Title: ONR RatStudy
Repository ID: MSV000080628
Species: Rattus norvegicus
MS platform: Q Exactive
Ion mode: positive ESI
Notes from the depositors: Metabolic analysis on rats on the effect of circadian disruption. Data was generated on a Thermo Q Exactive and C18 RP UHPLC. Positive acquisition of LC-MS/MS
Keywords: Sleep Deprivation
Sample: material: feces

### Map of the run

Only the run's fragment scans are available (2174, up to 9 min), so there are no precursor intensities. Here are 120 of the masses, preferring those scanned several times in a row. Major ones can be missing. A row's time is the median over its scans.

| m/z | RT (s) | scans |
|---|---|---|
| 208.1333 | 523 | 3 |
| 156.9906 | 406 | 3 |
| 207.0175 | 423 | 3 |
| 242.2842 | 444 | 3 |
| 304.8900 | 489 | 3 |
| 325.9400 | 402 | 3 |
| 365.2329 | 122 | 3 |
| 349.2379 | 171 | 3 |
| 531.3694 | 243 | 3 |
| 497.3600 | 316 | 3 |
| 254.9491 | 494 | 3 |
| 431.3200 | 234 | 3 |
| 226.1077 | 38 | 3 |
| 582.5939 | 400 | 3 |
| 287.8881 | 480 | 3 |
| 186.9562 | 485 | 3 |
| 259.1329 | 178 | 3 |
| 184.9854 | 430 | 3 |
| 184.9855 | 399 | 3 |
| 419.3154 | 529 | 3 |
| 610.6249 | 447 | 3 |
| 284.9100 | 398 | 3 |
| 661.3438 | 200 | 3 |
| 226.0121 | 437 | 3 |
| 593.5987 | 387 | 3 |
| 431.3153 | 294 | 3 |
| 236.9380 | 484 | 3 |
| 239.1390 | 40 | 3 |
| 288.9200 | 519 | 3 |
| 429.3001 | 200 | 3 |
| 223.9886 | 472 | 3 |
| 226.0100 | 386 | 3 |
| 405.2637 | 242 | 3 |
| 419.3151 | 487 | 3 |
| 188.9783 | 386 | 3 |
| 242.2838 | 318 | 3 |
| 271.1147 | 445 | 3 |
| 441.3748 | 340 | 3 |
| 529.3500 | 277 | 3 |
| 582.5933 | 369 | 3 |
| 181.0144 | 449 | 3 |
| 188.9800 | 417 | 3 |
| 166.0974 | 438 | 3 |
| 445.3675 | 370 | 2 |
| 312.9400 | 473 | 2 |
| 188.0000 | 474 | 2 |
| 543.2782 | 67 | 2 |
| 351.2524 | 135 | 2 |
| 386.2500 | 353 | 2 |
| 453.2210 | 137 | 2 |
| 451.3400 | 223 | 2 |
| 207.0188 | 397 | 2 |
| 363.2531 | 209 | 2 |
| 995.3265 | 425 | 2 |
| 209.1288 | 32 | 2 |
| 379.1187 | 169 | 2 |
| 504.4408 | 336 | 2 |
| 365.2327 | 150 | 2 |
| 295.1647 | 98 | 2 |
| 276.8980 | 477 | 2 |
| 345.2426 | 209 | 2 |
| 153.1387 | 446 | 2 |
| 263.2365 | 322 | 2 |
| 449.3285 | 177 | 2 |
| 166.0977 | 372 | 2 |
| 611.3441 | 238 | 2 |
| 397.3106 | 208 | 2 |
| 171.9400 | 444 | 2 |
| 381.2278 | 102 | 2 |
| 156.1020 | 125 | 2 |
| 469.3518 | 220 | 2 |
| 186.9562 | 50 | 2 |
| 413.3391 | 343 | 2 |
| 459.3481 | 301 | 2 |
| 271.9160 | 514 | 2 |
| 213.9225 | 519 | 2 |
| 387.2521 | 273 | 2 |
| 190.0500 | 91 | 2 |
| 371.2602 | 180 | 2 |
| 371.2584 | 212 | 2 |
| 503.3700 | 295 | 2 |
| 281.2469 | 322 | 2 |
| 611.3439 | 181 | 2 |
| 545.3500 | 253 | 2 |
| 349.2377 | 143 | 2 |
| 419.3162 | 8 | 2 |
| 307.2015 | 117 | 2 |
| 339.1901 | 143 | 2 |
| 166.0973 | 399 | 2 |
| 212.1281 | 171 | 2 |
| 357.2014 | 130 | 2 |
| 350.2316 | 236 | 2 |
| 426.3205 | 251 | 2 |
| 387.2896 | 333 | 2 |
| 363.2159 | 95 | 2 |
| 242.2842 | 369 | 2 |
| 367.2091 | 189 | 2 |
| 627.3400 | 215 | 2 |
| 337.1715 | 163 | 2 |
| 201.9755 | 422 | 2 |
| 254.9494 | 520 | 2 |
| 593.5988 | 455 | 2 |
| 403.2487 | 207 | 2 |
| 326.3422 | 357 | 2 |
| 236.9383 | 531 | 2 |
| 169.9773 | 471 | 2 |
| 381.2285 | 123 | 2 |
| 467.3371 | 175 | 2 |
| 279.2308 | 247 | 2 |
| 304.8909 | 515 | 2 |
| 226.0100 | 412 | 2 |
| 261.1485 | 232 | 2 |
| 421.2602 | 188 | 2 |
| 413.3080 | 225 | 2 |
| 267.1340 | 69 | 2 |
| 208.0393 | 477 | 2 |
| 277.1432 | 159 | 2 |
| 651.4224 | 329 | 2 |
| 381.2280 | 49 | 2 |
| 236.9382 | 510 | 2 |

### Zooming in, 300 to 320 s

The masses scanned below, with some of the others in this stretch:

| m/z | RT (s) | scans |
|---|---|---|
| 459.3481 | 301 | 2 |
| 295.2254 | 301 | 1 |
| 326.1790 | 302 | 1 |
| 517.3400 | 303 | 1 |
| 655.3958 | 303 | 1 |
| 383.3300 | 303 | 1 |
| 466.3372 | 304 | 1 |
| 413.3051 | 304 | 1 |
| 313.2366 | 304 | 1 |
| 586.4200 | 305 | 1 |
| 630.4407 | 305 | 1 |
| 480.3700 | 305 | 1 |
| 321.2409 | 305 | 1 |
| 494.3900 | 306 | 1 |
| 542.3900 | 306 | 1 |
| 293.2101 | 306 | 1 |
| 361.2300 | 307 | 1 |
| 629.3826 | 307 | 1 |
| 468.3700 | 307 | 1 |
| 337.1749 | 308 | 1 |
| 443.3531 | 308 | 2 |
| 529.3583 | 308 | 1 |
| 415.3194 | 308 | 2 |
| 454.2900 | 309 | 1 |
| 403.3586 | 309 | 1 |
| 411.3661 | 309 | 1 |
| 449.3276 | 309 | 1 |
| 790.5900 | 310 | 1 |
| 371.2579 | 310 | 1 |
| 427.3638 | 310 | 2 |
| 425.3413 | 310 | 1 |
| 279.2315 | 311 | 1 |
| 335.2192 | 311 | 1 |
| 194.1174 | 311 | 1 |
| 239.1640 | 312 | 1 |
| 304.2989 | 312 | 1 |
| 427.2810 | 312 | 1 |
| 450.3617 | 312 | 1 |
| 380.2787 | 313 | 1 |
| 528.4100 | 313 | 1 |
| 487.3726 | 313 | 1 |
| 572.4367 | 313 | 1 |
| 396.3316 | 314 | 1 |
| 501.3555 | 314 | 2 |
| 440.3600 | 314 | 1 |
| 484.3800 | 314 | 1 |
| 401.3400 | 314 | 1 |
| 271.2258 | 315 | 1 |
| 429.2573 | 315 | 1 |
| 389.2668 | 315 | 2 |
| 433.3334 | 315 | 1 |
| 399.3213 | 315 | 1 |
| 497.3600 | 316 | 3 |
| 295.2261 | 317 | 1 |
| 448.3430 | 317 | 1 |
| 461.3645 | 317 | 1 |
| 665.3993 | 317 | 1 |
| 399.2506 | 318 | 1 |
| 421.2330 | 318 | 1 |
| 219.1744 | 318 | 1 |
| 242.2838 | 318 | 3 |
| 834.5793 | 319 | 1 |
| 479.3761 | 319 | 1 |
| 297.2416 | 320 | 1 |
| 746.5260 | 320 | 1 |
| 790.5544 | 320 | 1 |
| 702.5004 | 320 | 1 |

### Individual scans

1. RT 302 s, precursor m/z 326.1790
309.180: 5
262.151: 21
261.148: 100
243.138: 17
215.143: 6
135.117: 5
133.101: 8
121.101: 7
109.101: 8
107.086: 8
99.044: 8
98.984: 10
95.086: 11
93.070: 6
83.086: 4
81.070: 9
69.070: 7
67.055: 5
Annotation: By mass alone: 135.117 C10H15+, 109.101 C8H13+, 107.086 C8H11+, 95.086 C7H11+, 93.070 C7H9+, 81.070 C6H9+, 69.070 C5H9+, 67.055 C5H7+. Candidate ion formulas, none certain: C17H28NO3S+ 0.30. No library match.

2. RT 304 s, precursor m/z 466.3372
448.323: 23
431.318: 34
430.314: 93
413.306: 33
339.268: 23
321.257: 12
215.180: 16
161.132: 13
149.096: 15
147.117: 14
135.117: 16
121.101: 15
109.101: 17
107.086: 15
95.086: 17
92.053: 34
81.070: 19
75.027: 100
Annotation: Likely formula C27H47NO3S ([M+H]+, ion C27H48NO3S+). Confidence 0.82.
Fragment ions: m/z 448.323 C27H46NO2S+ | m/z 430.314 C27H44NOS+ | m/z 413.306 C24H45O3S+ | m/z 339.268 C24H35O+ | m/z 321.257 C24H33+ | m/z 215.180 C16H23+ | m/z 161.132 C12H17+ | m/z 149.096 C10H13O+ | m/z 147.117 C11H15+ | m/z 135.117 C10H15+ | m/z 109.101 C8H13+ | m/z 107.086 C8H11+ | m/z 95.086 C7H11+ | m/z 92.053 C3H10NS+ | m/z 81.070 C6H9+ | m/z 75.027 C3H7S+
Possible structures for C27H47NO3S [M+H]+ (probability): CSCCNC(=O)CCC(C)C1CCC2C3CCC4CC(O)CCC4(C)C3CC(O)C12C (0.16) | CSCCNC(=O)CCC(C)C1CCC2C3C(O)CC4CC(O)CCC4(C)C3CCC12C (0.11) | CSCCNC(=O)CCC(C)C1CCC2C3CC(O)C4CC(O)CCC4(C)C3CCC12C (in silico) (0.03) | other (0.70)

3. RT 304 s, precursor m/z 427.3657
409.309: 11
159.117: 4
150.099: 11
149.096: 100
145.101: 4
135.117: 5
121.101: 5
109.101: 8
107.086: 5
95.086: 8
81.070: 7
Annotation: By mass alone: 109.101 C8H13+, 107.086 C8H11+, 95.086 C7H11+, 81.070 C6H9+. No confident formula. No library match. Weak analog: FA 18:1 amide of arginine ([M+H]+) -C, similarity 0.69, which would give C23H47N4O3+.

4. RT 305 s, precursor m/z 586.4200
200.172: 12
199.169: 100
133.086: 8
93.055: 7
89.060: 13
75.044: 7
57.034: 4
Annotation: [M+NH4]+ of C28H56O11; best candidate, uncertain: CCCCCCCCCC(=O)OCCOCCOCCOCCOCCOCCOCCOCCOCCO. Confidence 0.70. Class: Fatty Acyls.
Fragment ions: m/z 199.169 C12H23O2+ | m/z 93.055 C3H9O3+ | m/z 89.060 C4H9O2+ | m/z 75.044 C3H7O2+ | m/z 57.034 C3H5O+
Possible structures for C28H56O11 [M+NH4]+ (probability): CCCCCCCCCC(=O)OCCOCCOCCOCCOCCOCCOCCOCCOCCO (0.70) | other (0.30)

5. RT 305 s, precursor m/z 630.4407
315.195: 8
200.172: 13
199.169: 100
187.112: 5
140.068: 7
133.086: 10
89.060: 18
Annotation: Likely CCCCCCCCCC(=O)OCCOCCOCCOCCOCCOCCOCCOCCOCCOCCO (C30H60O12, [M+NH4]+). Confidence 0.72. Class: Fatty Acyls.
Fragment ions: m/z 315.195 C20H27O3+ | m/z 199.169 C12H23O2+ (piece *CCOC(=O)CCCCCCCCC) | m/z 187.112 C13H15O+ | m/z 89.060 C4H9O2+ (piece *CCOCCO)
Possible structures for C30H60O12 [M+NH4]+ (probability): CCCCCCCCCC(=O)OCCOCCOCCOCCOCCOCCOCCOCCOCCOCCO (0.72) | other (0.28)

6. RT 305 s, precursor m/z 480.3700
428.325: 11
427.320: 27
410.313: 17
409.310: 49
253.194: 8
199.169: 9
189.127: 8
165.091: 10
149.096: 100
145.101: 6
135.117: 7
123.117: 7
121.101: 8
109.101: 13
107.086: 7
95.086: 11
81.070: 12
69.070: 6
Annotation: Likely formula C28H46O5 ([M+NH4]+, ion C28H50NO5+). This scan alone may not settle the call. Confidence 0.71.
Fragment ions: m/z 427.320 C28H43O3+ | m/z 409.310 C28H41O2+ | m/z 253.194 C19H25+ | m/z 199.169 C12H23O2+ | m/z 189.127 C13H17O+ | m/z 165.091 C10H13O2+ | m/z 149.096 C10H13O+ | m/z 145.101 C11H13+ | m/z 135.117 C10H15+ | m/z 123.117 C9H15+ | m/z 109.101 C8H13+ | m/z 107.086 C8H11+ | m/z 95.086 C7H11+ | m/z 81.070 C6H9+ | m/z 69.070 C5H9+

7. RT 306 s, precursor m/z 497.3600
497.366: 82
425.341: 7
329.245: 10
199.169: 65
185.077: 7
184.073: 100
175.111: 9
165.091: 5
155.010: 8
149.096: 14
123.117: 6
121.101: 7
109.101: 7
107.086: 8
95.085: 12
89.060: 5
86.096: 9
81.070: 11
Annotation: By mass alone: 123.117 C9H15+, 109.101 C8H13+, 107.086 C8H11+, 95.085 C7H11+, 89.060 C4H9O2+, 86.096 C5H12N+, 81.070 C6H9+. No confident formula. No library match.

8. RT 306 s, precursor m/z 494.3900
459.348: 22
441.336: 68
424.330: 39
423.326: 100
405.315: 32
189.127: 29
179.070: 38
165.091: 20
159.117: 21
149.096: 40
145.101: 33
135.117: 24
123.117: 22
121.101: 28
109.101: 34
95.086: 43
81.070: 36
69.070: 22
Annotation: By mass alone: 159.117 C12H15+, 145.101 C11H13+, 135.117 C10H15+, 123.117 C9H15+, 109.101 C8H13+, 95.086 C7H11+, 81.070 C6H9+, 69.070 C5H9+. No confident formula. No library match.

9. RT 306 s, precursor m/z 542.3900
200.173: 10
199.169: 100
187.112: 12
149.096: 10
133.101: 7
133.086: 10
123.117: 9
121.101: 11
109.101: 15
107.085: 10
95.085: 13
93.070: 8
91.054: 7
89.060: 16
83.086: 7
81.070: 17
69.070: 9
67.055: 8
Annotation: Ion formula probably C26H56NO10+. The call may need more than this one scan. Confidence 0.63.
Fragment ions: m/z 199.169 C12H23O2+ | m/z 187.112 C13H15O+ | m/z 149.096 C10H13O+ | m/z 123.117 C9H15+ | m/z 109.101 C8H13+ | m/z 107.085 C8H11+ | m/z 95.085 C7H11+ | m/z 93.070 C7H9+ | m/z 91.054 C7H7+ | m/z 89.060 C4H9O2+ | m/z 83.086 C6H11+ | m/z 81.070 C6H9+ | m/z 69.070 C5H9+ | m/z 67.055 C5H7+

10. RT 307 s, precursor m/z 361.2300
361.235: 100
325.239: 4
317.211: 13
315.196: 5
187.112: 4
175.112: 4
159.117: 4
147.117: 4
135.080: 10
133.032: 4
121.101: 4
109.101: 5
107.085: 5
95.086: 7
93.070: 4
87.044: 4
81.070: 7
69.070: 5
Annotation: By mass alone: 159.117 C12H15+, 147.117 C11H15+, 109.101 C8H13+, 107.085 C8H11+, 95.086 C7H11+, 93.070 C7H9+, 87.044 C4H7O2+, 81.070 C6H9+, 69.070 C5H9+. No confident formula. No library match.

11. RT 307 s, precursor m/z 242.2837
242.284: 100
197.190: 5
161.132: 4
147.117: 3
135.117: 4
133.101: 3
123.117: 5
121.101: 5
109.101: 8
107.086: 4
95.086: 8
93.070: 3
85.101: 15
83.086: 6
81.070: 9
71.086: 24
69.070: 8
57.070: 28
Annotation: Ion formula C16H36N+; adduct and structure open. This scan alone may not settle the call. Confidence 0.93.
Fragment ions: m/z 242.284 precursor | m/z 85.101 C6H13+ | m/z 83.086 C6H11+ | m/z 71.086 C5H11+ | m/z 69.070 C5H9+ | m/z 57.070 C4H9+

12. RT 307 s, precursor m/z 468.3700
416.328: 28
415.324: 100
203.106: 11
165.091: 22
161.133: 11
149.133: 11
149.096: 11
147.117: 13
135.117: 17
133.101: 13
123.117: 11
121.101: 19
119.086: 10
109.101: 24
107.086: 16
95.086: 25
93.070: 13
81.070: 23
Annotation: Ion formula C27H50NO5+; adduct and structure open. Confidence 1.00. Class: Steroids and steroid derivatives.
Fragment ions: m/z 415.324 C27H43O3+ | m/z 203.106 C13H15O2+ | m/z 165.091 C10H13O2+ | m/z 161.133 C12H17+ | m/z 149.133 C11H17+ | m/z 149.096 C10H13O+ | m/z 147.117 C11H15+ | m/z 135.117 C10H15+ | m/z 123.117 C9H15+ | m/z 119.086 C9H11+ | m/z 109.101 C8H13+ | m/z 107.086 C8H11+ | m/z 95.086 C7H11+ | m/z 93.070 C7H9+ | m/z 81.070 C6H9+

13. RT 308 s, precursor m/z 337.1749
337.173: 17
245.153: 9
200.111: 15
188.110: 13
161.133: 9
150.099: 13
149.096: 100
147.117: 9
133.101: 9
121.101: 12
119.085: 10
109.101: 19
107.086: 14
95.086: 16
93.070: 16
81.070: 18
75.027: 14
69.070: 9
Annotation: Likely formula C20H26O3 ([M+Na]+, ion C20H26NaO3+). This scan alone may not settle the call. Confidence 0.80.
Fragment ions: m/z 161.133 C12H17+ | m/z 149.096 C10H13O+ | m/z 147.117 C11H15+ | m/z 119.085 C9H11+ | m/z 109.101 C8H13+ | m/z 107.086 C8H11+ | m/z 95.086 C7H11+ | m/z 93.070 C7H9+ | m/z 81.070 C6H9+ | m/z 69.070 C5H9+
Possible structures for C20H26O3 [M+Na]+ (probability): 4-Oxoretinoic acid, CC(C=CC1=C(C)C(=O)CCC1(C)C)=CC=CC(C)=CC(=O)O (0.24) | CC(C)C1=C2C3CC=C(C=O)CC(=O)C3(C)CCC2(C=O)CC1 (0.04) | Momilactone A, C=CC1(C)CCC2C(=CC3OC(=O)C4(C)C(=O)CCC2(C)C34)C1 (0.03) | other (0.69)

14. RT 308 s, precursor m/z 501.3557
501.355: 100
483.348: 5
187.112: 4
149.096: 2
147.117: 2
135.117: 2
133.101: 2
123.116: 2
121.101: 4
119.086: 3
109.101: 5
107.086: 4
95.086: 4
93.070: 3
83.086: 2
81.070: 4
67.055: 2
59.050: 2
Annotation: Ion formula probably C31H49O5+. This scan alone may not settle the call. Confidence 0.52.
Fragment ions: m/z 501.355 precursor | m/z 483.348 C31H47O4+ | m/z 187.112 C13H15O+ | m/z 149.096 C10H13O+ | m/z 147.117 C11H15+ | m/z 135.117 C10H15+ | m/z 123.116 C9H15+ | m/z 119.086 C9H11+ | m/z 109.101 C8H13+ | m/z 107.086 C8H11+ | m/z 95.086 C7H11+ | m/z 93.070 C7H9+ | m/z 83.086 C6H11+ | m/z 81.070 C6H9+ | m/z 67.055 C5H7+ | m/z 59.050 C3H7O+

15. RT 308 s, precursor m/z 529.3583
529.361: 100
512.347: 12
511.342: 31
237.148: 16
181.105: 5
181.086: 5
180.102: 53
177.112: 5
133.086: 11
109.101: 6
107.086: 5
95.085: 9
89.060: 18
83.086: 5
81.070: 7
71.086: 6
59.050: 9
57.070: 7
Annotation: By mass alone: 109.101 C8H13+, 107.086 C8H11+, 95.085 C7H11+, 89.060 C4H9O2+, 83.086 C6H11+, 81.070 C6H9+, 71.086 C5H11+, 59.050 C3H7O+, 57.070 C4H9+. Commonly read as 89.060 (polyethylene glycol unit), though other structures fit. No confident formula. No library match.

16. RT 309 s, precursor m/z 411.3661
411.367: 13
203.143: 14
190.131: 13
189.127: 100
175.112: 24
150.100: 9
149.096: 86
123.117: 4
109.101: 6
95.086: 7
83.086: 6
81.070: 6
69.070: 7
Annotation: Tentatively CC(C)=CCCC(C)CCCC(C)=CCCC1(C)CCc2cc(C)c(C)c(C)c2O1 or a related isomer (C29H46O, [M+H]+). Confidence 0.51. Class: Prenol lipids.
Fragment ions: m/z 411.367 precursor | m/z 203.143 C14H19O+ | m/z 189.127 C13H17O+ | m/z 175.112 C12H15O+ | m/z 149.096 C10H13O+ | m/z 123.117 C9H15+ | m/z 109.101 C8H13+ | m/z 95.086 C7H11+ | m/z 83.086 C6H11+ | m/z 81.070 C6H9+ | m/z 69.070 C5H9+
Possible structures (probability): CC(C)=CCCC(C)CCCC(C)=CCCC1(C)CCc2cc(C)c(C)c(C)c2O1 as [M+H]+ (0.09) | CC(C)=CCCC(C)CCCC(C)CCCC1(C)CCc2c(C)c(O)c(C)c(C)c2O1 as [M+H-H2O]+ (0.06) | CC(C)=CCCC(C)CCCC(C)=CCCC1(C)CCc2c(C)cc(C)c(C)c2O1 as [M+H]+ (in silico) (0.03) | other (0.82)

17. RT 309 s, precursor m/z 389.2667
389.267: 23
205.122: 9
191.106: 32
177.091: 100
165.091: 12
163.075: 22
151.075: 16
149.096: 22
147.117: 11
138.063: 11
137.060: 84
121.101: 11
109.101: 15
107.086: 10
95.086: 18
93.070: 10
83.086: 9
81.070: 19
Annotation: Ion formula probably C24H37O4+. Confidence 0.72.
Fragment ions: m/z 389.267 precursor | m/z 205.122 C13H17O2+ | m/z 191.106 C12H15O2+ | m/z 177.091 C11H13O2+ | m/z 165.091 C10H13O2+ | m/z 163.075 C10H11O2+ | m/z 151.075 C9H11O2+ | m/z 149.096 C10H13O+ | m/z 147.117 C11H15+ | m/z 137.060 C8H9O2+ | m/z 109.101 C8H13+ | m/z 107.086 C8H11+ | m/z 95.086 C7H11+ | m/z 93.070 C7H9+ | m/z 83.086 C6H11+ | m/z 81.070 C6H9+

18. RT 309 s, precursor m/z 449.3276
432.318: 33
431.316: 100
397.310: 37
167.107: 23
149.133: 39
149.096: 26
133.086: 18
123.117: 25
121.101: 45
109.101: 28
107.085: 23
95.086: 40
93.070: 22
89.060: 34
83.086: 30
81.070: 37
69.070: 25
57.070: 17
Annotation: Ion formula probably C27H45O5+. Another ion of the same compound would help confirm this. Confidence 0.75.
Fragment ions: m/z 431.316 C27H43O4+ | m/z 167.107 C10H15O2+ | m/z 149.133 C11H17+ | m/z 149.096 C10H13O+ | m/z 123.117 C9H15+ | m/z 109.101 C8H13+ | m/z 107.085 C8H11+ | m/z 95.086 C7H11+ | m/z 93.070 C7H9+ | m/z 83.086 C6H11+ | m/z 81.070 C6H9+ | m/z 69.070 C5H9+ | m/z 57.070 C4H9+

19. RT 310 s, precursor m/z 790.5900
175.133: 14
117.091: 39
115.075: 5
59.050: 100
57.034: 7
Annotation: Likely CC(O)COC(C)COC(C)COC(C)COC(C)COC(C)COC(C)COC(C)COC(C)COC(C)COC(C)COC(C)COC(C)CO (C39H80O14, [M+NH4]+). Confidence 0.77. Class: Organooxygen compounds.
Fragment ions: m/z 175.133 C9H19O3+ | m/z 117.091 C6H13O2+ | m/z 115.075 C6H11O2+ | m/z 59.050 C3H7O+ | m/z 57.034 C3H5O+
Possible structures for C39H80O14 [M+NH4]+ (probability): CC(O)COC(C)COC(C)COC(C)COC(C)COC(C)COC(C)COC(C)COC(C)COC(C)COC(C)COC(C)COC(C)CO (0.77) | other (0.23)

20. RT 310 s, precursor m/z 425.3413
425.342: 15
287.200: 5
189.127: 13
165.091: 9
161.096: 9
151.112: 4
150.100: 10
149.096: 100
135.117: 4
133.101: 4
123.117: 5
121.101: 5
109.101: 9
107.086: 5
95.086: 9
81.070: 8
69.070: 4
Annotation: Tentatively alpha-Tocotrienol, CC(C)=CCCC(C)=CCCC(C)=CCCC1(C)CCc2c(C)c(O)c(C)c(C)c2O1 or a related isomer (C29H44O2, [M+H]+). Confidence 0.51.
Fragment ions: m/z 425.342 precursor | m/z 287.200 C19H27O2+ | m/z 189.127 C13H17O+ | m/z 165.091 C10H13O2+ | m/z 161.096 C11H13O+ | m/z 151.112 C10H15O+ | m/z 149.096 C10H13O+ | m/z 135.117 C10H15+ | m/z 123.117 C9H15+ | m/z 109.101 C8H13+ | m/z 107.086 C8H11+ | m/z 95.086 C7H11+ | m/z 81.070 C6H9+ | m/z 69.070 C5H9+
Possible structures for C29H44O2 [M+H]+ (probability): alpha-Tocotrienol, CC(C)=CCCC(C)=CCCC(C)=CCCC1(C)CCc2c(C)c(O)c(C)c(C)c2O1 (0.31) | CC(=CCCC(C)=CCCC(C)=CCCC1(C)CCc2c(C)cc(C)c(C)c2O1)CO (in silico) (0.06) | CC(C)C1=C2C3CCC4C(C)(CCC5C(C)(C)CCCC54C)C3CCC2(C=O)CC1=O (0.03) | other (0.60)

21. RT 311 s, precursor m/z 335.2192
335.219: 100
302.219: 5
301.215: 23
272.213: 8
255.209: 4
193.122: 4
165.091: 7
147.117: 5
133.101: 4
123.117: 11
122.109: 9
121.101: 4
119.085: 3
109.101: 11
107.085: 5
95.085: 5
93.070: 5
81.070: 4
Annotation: Likely formula C20H30O4 ([M+H]+, ion C20H31O4+). Confidence 0.87.
Fragment ions: m/z 335.219 precursor | m/z 255.209 C19H27+ | m/z 193.122 C12H17O2+ | m/z 165.091 C10H13O2+ | m/z 147.117 C11H15+ | m/z 123.117 C9H15+ | m/z 119.085 C9H11+ | m/z 109.101 C8H13+ | m/z 107.085 C8H11+ | m/z 95.085 C7H11+ | m/z 93.070 C7H9+ | m/z 81.070 C6H9+
Possible structures for C20H30O4 [M+H]+ (probability): 9,13-Epidioxy-8(14)-abieten-18-oic acid, CC(C)C12C=C3CCC4C(C)(C(=O)O)CCCC4(C)C3(CC1)OO2 (0.06) | CC(C)(OO)C1=CC2=CCC3C(C)(C(=O)O)CCCC3(C)C2CC1 (0.05) | CC(C)C1=CC23CCC4C(C)(C(=O)O)CCCC4(C)C2CC1OO3 (0.04) | other (0.85)

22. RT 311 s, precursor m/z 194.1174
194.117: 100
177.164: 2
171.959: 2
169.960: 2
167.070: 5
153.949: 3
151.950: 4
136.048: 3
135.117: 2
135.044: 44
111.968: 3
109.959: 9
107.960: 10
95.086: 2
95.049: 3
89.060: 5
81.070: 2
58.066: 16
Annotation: Likely formula C11H15NO2 ([M+H]+, ion C11H16NO2+). Confidence 0.88.
Fragment ions: m/z 194.117 precursor | m/z 135.117 C10H15+ | m/z 135.044 C8H7O2+ | m/z 95.086 C7H11+ | m/z 95.049 C6H7O+ | m/z 81.070 C6H9+ | m/z 58.066 C3H8N+

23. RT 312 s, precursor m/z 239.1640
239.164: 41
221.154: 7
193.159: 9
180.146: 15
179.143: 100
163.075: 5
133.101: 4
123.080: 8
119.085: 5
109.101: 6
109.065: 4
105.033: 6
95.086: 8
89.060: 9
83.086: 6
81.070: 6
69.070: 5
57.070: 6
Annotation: [M+H]+ of C14H22O3; best candidate, uncertain: 3,4-Dimethyl-5-pentyl-2-furanpropanoic acid, CCCCCc1oc(CCC(=O)O)c(C)c1C. Confidence 0.55.
Fragment ions: m/z 239.164 precursor | m/z 221.154 C14H21O2+ | m/z 193.159 C13H21O+ | m/z 179.143 C12H19O+ | m/z 123.080 C8H11O+ | m/z 119.085 C9H11+ | m/z 109.101 C8H13+ | m/z 109.065 C7H9O+ | m/z 105.033 C7H5O+ | m/z 95.086 C7H11+ | m/z 83.086 C6H11+ | m/z 81.070 C6H9+ | m/z 69.070 C5H9+ | m/z 57.070 C4H9+
Possible structures for C14H22O3 [M+H]+ (probability): 3,4-Dimethyl-5-pentyl-2-furanpropanoic acid, CCCCCc1oc(CCC(=O)O)c(C)c1C (0.55) | 3-(5-heptylfuran-2-yl)propanoic acid, CCCCCCCc1ccc(CCC(=O)O)o1 (0.03) | other (0.42)

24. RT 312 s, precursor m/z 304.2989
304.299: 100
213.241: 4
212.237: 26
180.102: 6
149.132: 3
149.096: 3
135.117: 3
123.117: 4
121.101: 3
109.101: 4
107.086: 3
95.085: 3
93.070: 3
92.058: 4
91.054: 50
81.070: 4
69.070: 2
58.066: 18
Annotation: Tentatively Benzododecinium, CCCCCCCCCCCC[N+](C)(C)Cc1ccccc1 or a related isomer (C21H38N, [M]+). Confidence 0.62. Class: Benzene and substituted derivatives.
Fragment ions: m/z 304.299 precursor | m/z 212.237 C14H30N+ | m/z 149.132 C11H17+ | m/z 135.117 C10H15+ | m/z 123.117 C9H15+ | m/z 109.101 C8H13+ | m/z 107.086 C8H11+ | m/z 95.085 C7H11+ | m/z 93.070 C7H9+ | m/z 91.054 C7H7+ | m/z 81.070 C6H9+ | m/z 69.070 C5H9+ | m/z 58.066 C3H8N+

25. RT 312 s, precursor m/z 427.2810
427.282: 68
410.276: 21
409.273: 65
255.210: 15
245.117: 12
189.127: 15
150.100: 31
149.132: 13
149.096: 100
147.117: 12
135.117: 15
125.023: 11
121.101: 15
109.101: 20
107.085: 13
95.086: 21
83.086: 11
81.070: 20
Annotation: Ion formula probably C25H40NaO4+. This scan alone may not settle the call. Confidence 0.71.
Fragment ions: m/z 427.282 precursor | m/z 409.273 C25H38NaO3+ | m/z 189.127 C13H17O+ | m/z 149.132 C11H17+ | m/z 149.096 C10H13O+ | m/z 147.117 C11H15+ | m/z 135.117 C10H15+ | m/z 125.023 C6H5O3+ | m/z 109.101 C8H13+ | m/z 107.085 C8H11+ | m/z 95.086 C7H11+ | m/z 83.086 C6H11+ | m/z 81.070 C6H9+

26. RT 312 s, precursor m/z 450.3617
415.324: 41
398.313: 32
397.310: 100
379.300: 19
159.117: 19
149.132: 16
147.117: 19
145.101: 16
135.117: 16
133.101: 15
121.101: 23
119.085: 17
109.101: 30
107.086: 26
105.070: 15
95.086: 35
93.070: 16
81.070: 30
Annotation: Likely formula C27H44O4 ([M+NH4]+, ion C27H48NO4+). Confidence 0.86. Class: Steroids and steroid derivatives.
Fragment ions: m/z 415.324 C27H43O3+ | m/z 397.310 C27H41O2+ | m/z 379.300 C27H39O+ | m/z 159.117 C12H15+ | m/z 149.132 C11H17+ | m/z 147.117 C11H15+ | m/z 145.101 C11H13+ | m/z 135.117 C10H15+ | m/z 119.085 C9H11+ | m/z 109.101 C8H13+ | m/z 107.086 C8H11+ | m/z 105.070 C8H9+ | m/z 95.086 C7H11+ | m/z 93.070 C7H9+ | m/z 81.070 C6H9+
Possible structures for C27H44O4 [M+NH4]+ (probability): 3beta,7alpha-Dihydroxy-5-cholestenoate, CC(CCCC(C)C1CCC2C3C(O)C=C4CC(O)CCC4(C)C3CCC12C)C(=O)O (0.17) | CC(CCCC(C)C1CCC2C3=CCC4CC(O)CCC4(C)C3CC(O)C21C)C(=O)O (in silico) (0.03) | other (0.80)

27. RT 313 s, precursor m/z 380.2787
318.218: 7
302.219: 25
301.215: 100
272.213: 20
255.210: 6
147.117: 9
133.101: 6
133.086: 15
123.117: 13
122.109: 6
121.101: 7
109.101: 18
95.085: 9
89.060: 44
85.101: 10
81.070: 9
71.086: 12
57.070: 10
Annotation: Ion formula C22H38NO4+; adduct and structure open. Confidence 0.98.
Fragment ions: m/z 301.215 C20H29O2+ | m/z 255.210 C19H27+ | m/z 147.117 C11H15+ | m/z 123.117 C9H15+ | m/z 109.101 C8H13+ | m/z 95.085 C7H11+ | m/z 85.101 C6H13+ | m/z 81.070 C6H9+ | m/z 71.086 C5H11+ | m/z 57.070 C4H9+

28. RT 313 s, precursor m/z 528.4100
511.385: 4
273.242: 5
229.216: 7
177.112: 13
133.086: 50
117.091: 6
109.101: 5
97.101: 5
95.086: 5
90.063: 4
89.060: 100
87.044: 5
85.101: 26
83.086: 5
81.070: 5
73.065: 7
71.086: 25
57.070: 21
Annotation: [M+NH4]+ of C26H54O9; probably CCCCCCCCCCOCCOCCOCCOCCOCCOCCOCCOCCO or a near isomer. Confidence 0.70. Class: Organooxygen compounds.
Fragment ions: m/z 511.385 C26H55O9+ | m/z 273.242 C16H33O3+ | m/z 229.216 C14H29O2+ | m/z 177.112 C8H17O4+ | m/z 117.091 C6H13O2+ | m/z 109.101 C8H13+ | m/z 97.101 C7H13+ | m/z 95.086 C7H11+ | m/z 89.060 C4H9O2+ | m/z 87.044 C4H7O2+ | m/z 85.101 C6H13+ | m/z 83.086 C6H11+ | m/z 81.070 C6H9+ | m/z 73.065 C4H9O+ | m/z 71.086 C5H11+ | m/z 57.070 C4H9+

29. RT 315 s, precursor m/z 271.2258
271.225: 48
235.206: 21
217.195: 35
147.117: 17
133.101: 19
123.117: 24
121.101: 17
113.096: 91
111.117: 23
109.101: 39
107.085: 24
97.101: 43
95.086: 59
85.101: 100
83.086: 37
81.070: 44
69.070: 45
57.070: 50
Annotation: Likely formula C16H30O3 ([M+H]+, ion C16H31O3+). Confidence 0.95. Class: Fatty Acyls.
Fragment ions: m/z 271.225 precursor | m/z 235.206 C16H27O+ | m/z 217.195 C16H25+ | m/z 147.117 C11H15+ | m/z 123.117 C9H15+ | m/z 113.096 C7H13O+ | m/z 111.117 C8H15+ | m/z 109.101 C8H13+ | m/z 107.085 C8H11+ | m/z 97.101 C7H13+ | m/z 95.086 C7H11+ | m/z 85.101 C6H13+ | m/z 83.086 C6H11+ | m/z 81.070 C6H9+ | m/z 69.070 C5H9+ | m/z 57.070 C4H9+

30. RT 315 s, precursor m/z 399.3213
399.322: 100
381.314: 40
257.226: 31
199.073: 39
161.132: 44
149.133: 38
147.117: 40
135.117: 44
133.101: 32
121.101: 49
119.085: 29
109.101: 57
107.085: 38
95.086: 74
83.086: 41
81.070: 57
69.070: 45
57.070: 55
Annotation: C22H43N2O4+ fits the precursor's mass; [M+H]+ of C22H42N2O4. Structure not assigned.
Fragment ions: m/z 399.322 precursor | m/z 381.314 C22H41N2O3+ | m/z 257.226 C19H29+ | m/z 161.132 C12H17+ | m/z 149.133 C11H17+ | m/z 147.117 C11H15+ | m/z 135.117 C10H15+ | m/z 119.085 C9H11+ | m/z 109.101 C8H13+ | m/z 107.085 C8H11+ | m/z 95.086 C7H11+ | m/z 83.086 C6H11+ | m/z 81.070 C6H9+ | m/z 69.070 C5H9+ | m/z 57.070 C4H9+

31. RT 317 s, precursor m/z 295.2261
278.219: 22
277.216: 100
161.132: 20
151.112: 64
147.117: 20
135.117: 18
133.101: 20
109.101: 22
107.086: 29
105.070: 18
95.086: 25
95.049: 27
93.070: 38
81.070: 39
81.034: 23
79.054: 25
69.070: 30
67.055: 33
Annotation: Likely formula C18H30O3 ([M+H]+, ion C18H31O3+). Confidence 0.99. Class: Fatty Acyls.
Fragment ions: m/z 277.216 C18H29O2+ | m/z 161.132 C12H17+ | m/z 151.112 C10H15O+ | m/z 147.117 C11H15+ | m/z 135.117 C10H15+ | m/z 109.101 C8H13+ | m/z 107.086 C8H11+ | m/z 105.070 C8H9+ | m/z 95.086 C7H11+ | m/z 95.049 C6H7O+ | m/z 93.070 C7H9+ | m/z 81.070 C6H9+ | m/z 81.034 C5H5O+ | m/z 79.054 C6H7+ | m/z 69.070 C5H9+ | m/z 67.055 C5H7+

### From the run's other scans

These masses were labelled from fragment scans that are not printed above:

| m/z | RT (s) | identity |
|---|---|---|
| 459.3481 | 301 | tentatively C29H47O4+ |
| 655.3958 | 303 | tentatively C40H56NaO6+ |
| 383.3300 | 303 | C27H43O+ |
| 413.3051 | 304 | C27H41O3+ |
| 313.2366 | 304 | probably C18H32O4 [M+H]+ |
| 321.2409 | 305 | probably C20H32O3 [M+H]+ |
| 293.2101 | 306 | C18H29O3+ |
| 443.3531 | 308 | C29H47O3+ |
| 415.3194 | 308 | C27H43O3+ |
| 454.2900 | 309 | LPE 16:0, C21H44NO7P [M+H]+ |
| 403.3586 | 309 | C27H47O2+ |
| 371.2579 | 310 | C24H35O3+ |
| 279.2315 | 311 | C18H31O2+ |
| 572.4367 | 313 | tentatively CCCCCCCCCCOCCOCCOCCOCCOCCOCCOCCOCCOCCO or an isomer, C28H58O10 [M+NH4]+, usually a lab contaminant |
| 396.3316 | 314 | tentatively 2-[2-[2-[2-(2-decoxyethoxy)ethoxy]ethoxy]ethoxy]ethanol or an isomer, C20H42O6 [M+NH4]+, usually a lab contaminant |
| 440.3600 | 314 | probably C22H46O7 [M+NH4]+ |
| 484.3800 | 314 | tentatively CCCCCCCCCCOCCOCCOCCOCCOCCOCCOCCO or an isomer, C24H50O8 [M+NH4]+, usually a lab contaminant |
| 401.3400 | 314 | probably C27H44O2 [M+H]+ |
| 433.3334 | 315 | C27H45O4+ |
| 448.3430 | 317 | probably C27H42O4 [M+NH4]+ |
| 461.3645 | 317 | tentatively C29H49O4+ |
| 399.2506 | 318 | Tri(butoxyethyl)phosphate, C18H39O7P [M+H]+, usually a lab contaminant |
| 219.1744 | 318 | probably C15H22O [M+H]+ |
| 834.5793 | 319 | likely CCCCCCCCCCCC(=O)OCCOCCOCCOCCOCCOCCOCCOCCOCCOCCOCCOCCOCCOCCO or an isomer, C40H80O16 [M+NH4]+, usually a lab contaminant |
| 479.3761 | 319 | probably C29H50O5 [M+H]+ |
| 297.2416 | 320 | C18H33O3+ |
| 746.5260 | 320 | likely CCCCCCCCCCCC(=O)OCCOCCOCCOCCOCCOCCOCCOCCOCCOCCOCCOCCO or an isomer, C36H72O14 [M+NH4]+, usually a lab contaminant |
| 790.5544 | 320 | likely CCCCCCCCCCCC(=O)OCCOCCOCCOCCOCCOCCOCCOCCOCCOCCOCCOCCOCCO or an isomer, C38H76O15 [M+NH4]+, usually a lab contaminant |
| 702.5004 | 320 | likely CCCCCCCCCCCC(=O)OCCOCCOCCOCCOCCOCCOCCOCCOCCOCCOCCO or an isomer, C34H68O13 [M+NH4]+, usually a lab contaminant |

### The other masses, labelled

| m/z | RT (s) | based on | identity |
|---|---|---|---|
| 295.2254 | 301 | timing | probably [M+H-H2O]+ of the molecule that gives 313.2366 (C18H32O4) |
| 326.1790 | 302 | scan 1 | no label |
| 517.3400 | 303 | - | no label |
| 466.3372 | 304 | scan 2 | probably C27H47NO3S [M+H]+ |
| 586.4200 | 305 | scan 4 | tentatively CCCCCCCCCC(=O)OCCOCCOCCOCCOCCOCCOCCOCCOCCO, C28H56O11 [M+NH4]+, usually a lab contaminant |
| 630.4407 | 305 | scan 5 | likely CCCCCCCCCC(=O)OCCOCCOCCOCCOCCOCCOCCOCCOCCOCCO, C30H60O12 [M+NH4]+, usually a lab contaminant |
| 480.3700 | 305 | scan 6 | probably C28H46O5 [M+NH4]+ |
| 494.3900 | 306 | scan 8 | no label |
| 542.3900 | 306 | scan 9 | tentatively C26H56NO10+ |
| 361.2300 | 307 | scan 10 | no label |
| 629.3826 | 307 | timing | probably [2M+H]+ of the molecule that gives 337.1749 (C20H26O3) |
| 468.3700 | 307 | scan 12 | C27H50NO5+ |
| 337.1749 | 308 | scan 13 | probably C20H26O3 [M+Na]+ |
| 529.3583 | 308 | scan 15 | no label |
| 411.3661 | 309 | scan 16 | tentatively CC(C)=CCCC(C)CCCC(C)=CCCC1(C)CCc2cc(C)c(C)c(C)c2O1 or an isomer, C29H46O [M+H]+ |
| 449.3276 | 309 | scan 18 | tentatively C27H45O5+ |
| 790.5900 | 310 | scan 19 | likely CC(O)COC(C)COC(C)COC(C)COC(C)COC(C)COC(C)COC(C)COC(C)COC(C)COC(C)COC(C)COC(C)CO, C39H80O14 [M+NH4]+, usually a lab contaminant |
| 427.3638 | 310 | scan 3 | no label |
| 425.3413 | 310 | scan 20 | tentatively alpha-Tocotrienol or an isomer, C29H44O2 [M+H]+ |
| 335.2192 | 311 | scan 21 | probably C20H30O4 [M+H]+ |
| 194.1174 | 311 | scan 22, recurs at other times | probably C11H15NO2 [M+H]+ (perhaps background, or a peak's tail) |
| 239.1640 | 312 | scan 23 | tentatively 3,4-Dimethyl-5-pentyl-2-furanpropanoic acid, C14H22O3 [M+H]+ |
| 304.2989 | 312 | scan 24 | tentatively Benzododecinium or an isomer, C21H38N [M]+, usually a lab contaminant |
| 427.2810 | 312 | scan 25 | tentatively C25H40NaO4+ |
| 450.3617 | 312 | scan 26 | probably C27H44O4 [M+NH4]+ |
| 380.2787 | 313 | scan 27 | C22H38NO4+ |
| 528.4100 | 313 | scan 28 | likely CCCCCCCCCCOCCOCCOCCOCCOCCOCCOCCOCCO or an isomer, C26H54O9 [M+NH4]+, usually a lab contaminant |
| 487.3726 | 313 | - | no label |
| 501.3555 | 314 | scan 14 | tentatively C31H49O5+ |
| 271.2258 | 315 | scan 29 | probably C16H30O3 [M+H]+ |
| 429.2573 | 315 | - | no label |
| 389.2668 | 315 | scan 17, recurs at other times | tentatively C24H37O4+ (perhaps background, or a peak's tail) |
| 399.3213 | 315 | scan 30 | probably C22H42N2O4 [M+H]+ |
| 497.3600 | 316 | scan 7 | no label |
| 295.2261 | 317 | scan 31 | probably C18H30O3 [M+H]+ |
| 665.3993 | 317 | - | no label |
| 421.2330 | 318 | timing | probably [M+Na]+ of the molecule that gives 399.2506 (Tri(butoxyethyl)phosphate), usually a lab contaminant |
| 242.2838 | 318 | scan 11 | probably C16H36N+ |

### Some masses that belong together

- At 304 s, 2 masses probably come from one molecule, C18H32O4: 313.2366 [M+H]+ and 295.2254 [M+H-H2O]+.
- At 308 s, 2 masses probably come from one molecule, C20H26O3: 337.1749 [M+Na]+ and 629.3826 [2M+H]+.
- At 318 s, 2 masses probably come from one molecule, Tri(butoxyethyl)phosphate (C18H39O7P), usually a lab contaminant: 399.2506 [M+H]+ and 421.2330 [M+Na]+.